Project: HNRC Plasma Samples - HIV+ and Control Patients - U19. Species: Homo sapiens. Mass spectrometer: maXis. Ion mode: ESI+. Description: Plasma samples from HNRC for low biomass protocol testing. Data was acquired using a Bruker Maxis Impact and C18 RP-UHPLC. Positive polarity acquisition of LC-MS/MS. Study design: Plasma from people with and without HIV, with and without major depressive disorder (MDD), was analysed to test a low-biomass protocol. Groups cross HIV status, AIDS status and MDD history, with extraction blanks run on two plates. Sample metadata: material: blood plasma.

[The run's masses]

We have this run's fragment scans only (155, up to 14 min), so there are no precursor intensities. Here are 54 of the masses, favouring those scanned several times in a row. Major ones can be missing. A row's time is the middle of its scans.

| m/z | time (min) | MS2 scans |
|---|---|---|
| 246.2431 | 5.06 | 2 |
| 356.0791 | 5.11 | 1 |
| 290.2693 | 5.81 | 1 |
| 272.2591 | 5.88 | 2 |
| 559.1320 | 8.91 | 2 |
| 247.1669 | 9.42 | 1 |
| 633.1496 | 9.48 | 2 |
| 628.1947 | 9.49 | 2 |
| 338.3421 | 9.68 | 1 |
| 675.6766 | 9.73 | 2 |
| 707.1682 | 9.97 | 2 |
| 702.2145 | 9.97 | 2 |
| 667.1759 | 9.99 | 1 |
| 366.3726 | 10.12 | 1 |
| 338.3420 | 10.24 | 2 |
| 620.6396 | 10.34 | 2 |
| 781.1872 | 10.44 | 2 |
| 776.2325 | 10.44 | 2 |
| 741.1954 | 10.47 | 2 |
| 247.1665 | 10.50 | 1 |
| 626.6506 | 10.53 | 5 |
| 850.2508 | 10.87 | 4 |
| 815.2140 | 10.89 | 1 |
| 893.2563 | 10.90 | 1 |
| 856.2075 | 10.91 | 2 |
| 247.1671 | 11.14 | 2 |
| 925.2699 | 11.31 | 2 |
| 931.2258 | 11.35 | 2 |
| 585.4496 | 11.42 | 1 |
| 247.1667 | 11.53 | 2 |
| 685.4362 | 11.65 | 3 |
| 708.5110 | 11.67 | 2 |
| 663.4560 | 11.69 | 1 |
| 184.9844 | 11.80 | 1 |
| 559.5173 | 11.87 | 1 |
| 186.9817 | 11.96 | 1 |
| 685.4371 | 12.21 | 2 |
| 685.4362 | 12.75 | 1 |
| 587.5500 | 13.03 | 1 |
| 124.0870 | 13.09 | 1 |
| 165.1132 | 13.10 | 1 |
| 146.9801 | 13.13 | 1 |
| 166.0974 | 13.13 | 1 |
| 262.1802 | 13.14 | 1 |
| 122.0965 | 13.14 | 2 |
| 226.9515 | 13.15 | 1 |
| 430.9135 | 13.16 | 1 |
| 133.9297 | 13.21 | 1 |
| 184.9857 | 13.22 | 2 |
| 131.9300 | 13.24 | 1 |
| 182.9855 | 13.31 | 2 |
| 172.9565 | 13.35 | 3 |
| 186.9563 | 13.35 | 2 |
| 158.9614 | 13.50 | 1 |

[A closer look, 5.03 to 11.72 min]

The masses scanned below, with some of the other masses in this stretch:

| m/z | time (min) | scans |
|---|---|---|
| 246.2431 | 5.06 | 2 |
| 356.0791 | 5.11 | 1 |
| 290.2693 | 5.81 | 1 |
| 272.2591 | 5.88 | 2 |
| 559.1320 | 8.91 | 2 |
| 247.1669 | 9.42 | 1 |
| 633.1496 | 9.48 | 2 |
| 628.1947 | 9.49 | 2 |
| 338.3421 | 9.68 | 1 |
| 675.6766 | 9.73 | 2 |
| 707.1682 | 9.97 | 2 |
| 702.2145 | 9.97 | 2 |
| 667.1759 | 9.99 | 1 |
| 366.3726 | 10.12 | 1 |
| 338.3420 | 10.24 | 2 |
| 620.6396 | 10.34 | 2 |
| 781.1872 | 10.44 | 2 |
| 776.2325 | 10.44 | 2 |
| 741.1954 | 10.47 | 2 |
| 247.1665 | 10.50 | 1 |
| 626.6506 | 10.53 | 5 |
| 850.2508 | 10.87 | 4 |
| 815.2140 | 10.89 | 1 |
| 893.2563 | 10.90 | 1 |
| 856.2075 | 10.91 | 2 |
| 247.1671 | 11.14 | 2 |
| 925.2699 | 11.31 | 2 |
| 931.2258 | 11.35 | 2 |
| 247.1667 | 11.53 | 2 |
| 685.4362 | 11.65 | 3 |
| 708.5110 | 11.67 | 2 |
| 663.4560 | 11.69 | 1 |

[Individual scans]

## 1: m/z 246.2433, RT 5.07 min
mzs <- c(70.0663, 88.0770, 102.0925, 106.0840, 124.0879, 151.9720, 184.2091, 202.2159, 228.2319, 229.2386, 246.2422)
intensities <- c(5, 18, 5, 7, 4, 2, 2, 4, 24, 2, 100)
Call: Neutral losses: H2O to 228.2319. Ion formula C14H32NO2+; adduct and structure open. A better scan would help confirm this.

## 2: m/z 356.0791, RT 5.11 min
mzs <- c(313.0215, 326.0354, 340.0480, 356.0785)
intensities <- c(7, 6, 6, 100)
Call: Tentative composition C18H15ClN3O3+.

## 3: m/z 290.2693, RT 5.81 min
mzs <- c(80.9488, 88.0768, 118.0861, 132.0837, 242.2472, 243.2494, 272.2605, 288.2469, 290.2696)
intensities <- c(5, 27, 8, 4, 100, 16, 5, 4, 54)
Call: Tentative composition C16H36NO3+. Estimated probability 0.50.
Chance of each structure for C16H36NO3 [M]+: dodecyl-hydroxy-bis(2-hydroxyethyl)azanium, CCCCCCCCCCCC[N+](O)(CCO)CCO: 43%; something else: 57%

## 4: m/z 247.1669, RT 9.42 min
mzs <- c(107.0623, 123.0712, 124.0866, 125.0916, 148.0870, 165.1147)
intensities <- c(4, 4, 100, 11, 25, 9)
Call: Fragments: 148.0870 C8H10N3+, 124.0866 C6H10N3+. Tentative composition C12H19N6+. Estimated probability 0.74.

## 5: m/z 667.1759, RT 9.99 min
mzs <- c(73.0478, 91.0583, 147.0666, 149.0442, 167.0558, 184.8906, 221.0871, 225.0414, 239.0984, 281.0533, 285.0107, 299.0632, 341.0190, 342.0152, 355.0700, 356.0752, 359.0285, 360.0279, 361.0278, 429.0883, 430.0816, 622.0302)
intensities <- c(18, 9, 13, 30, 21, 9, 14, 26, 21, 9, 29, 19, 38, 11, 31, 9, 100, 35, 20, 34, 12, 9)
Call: Likely siloxane background ion. Estimated probability 0.95.

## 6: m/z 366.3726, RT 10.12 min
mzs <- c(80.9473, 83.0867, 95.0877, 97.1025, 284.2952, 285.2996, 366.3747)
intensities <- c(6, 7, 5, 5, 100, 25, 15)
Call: Tentatively N-cyclohexyloctadecanamide, CCCCCCCCCCCCCCCCCC(=O)NC1CCCCC1 or a related isomer (C24H47NO, [M+H]+). Estimated probability 0.65.

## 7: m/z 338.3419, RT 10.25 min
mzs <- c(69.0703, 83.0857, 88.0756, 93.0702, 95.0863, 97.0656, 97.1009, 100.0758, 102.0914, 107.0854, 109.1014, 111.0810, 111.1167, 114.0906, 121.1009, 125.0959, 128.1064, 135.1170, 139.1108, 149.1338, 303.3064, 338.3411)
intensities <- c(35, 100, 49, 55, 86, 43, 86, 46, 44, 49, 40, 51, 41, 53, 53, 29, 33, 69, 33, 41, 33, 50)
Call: Peaks explained: 97.1009 C7H13+, 95.0863 C7H11+, 83.0857 C6H11+. Likely formula C22H43NO ([M+H]+, ion C22H44NO+). Estimated probability 0.95. Class: Fatty Acyls.

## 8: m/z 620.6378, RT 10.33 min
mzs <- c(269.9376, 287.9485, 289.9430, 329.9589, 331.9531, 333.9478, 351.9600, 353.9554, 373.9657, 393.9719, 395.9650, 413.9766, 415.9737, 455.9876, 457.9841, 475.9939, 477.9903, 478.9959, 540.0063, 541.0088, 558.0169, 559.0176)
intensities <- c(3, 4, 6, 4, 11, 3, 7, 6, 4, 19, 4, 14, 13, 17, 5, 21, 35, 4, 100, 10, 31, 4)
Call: Likely inorganic or metal-containing ion. A better scan would help confirm this. Estimated probability 0.68.

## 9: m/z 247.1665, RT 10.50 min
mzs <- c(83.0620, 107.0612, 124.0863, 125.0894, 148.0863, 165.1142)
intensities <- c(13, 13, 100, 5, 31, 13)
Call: Tentative composition C12H19N6+. Estimated probability 0.74.

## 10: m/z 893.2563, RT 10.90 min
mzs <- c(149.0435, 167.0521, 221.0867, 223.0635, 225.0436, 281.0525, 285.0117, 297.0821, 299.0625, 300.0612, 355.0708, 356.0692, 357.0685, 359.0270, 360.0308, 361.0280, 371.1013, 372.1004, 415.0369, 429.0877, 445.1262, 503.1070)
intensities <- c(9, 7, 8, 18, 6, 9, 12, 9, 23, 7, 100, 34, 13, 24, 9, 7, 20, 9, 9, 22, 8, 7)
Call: Likely siloxane background ion. Estimated probability 0.95.

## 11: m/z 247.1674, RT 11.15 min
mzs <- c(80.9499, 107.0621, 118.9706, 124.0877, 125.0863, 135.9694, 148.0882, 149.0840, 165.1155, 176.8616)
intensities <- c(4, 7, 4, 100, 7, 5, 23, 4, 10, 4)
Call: Tentative composition C12H19N6+. This ion alone may not settle the call. Estimated probability 0.79.

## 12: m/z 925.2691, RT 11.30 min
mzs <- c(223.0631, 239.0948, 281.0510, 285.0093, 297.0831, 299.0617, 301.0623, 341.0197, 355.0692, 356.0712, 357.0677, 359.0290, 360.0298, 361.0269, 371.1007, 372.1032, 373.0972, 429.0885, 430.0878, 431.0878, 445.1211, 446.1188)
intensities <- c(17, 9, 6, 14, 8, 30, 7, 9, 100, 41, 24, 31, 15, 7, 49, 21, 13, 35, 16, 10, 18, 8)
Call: Likely siloxane background ion. Estimated probability 0.95.

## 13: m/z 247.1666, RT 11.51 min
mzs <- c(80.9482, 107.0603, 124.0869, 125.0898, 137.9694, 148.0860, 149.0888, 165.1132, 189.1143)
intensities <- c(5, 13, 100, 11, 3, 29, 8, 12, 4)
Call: Assigned product ions: 148.0860 C8H10N3+, 124.0869 C6H10N3+, 107.0603 C6H7N2+. Tentative composition C12H19N6+. Estimated probability 0.74.

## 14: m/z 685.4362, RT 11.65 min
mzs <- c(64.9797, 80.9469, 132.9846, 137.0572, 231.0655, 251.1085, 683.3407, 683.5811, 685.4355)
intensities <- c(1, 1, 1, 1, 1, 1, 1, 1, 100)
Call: Ion formula C42H63NaO4P+; adduct and structure open. This ion alone may not settle the call.

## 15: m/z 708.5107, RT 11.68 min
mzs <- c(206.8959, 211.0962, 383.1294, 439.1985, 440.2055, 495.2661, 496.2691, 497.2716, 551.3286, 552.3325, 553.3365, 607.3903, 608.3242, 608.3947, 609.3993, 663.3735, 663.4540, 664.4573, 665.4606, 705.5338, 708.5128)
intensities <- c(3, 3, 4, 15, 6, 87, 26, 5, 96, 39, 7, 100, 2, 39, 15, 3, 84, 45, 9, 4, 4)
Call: Neutral losses: C2H7N to 663.4540. Candidate ion formulas, none certain: C37H76NO7P2+ 0.28; C42H72NNaO4P+ 0.10. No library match.

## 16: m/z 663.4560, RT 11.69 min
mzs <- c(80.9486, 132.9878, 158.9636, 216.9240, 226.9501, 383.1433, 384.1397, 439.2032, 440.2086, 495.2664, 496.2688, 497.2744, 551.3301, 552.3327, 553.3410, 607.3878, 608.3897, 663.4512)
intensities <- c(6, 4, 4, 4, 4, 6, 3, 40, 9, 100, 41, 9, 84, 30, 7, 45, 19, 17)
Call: Losses: C4H8 (butene) to 607.3878. C42H63O4P, seen as [M+H]+. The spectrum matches Tris(2,4-di-tert-butylphenyl)phosphate, CC(C)(C)c1ccc(OP(=O)(Oc2ccc(C(C)(C)C)cc2C(C)(C)C)Oc2ccc(C(C)(C)C)cc2C(C)(C)C)c(C(C)(C)C)c1 (MSI level 2). (Organic acids and derivatives > Organic phosphoric acids and derivatives)

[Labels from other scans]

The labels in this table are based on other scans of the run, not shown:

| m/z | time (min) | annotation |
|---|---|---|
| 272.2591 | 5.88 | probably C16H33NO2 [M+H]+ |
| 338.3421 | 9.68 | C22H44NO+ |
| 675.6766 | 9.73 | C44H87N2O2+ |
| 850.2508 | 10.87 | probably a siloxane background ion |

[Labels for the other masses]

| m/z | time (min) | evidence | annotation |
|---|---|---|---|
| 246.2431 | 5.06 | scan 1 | probably C14H32NO2+ |
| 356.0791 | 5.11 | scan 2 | tentatively C18H15ClN3O3+ |
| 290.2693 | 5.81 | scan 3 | tentatively C16H36NO3+ |
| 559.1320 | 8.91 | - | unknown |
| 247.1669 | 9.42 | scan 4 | tentatively C12H19N6+ |
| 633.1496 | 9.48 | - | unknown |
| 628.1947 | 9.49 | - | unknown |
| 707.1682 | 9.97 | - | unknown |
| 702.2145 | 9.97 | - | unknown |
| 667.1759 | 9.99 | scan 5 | probably a siloxane background ion |
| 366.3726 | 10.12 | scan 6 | tentatively N-cyclohexyloctadecanamide or an isomer, C24H47NO [M+H]+, usually a lab contaminant |
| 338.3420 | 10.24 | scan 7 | probably C22H43NO [M+H]+ |
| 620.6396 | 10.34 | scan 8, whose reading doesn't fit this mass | unknown |
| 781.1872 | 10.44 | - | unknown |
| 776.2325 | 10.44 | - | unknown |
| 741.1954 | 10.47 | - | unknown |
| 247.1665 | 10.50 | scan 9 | tentatively C12H19N6+ |
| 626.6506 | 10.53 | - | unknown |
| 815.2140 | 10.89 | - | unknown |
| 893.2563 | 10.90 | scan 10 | probably a siloxane background ion |
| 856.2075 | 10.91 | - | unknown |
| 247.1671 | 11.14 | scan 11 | tentatively C12H19N6+ |
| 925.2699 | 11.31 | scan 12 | probably a siloxane background ion |
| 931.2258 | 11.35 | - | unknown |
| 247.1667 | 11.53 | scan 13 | tentatively C12H19N6+ |
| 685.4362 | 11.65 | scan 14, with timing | probably [M+Na]+ of the molecule that gives 663.4560 (putatively Tris(2,4-di-tert-butylphenyl)phosphate), usually a lab contaminant |
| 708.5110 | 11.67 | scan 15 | unknown |
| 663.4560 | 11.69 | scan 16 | putatively Tris(2,4-di-tert-butylphenyl)phosphate, C42H63O4P [M+H]+, usually a lab contaminant |

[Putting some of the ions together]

- At 11.69 min, 2 masses probably come from one molecule, putatively Tris(2,4-di-tert-butylphenyl)phosphate (C42H63O4P), usually a lab contaminant: 663.4560 [M+H]+ and 685.4362 [M+Na]+.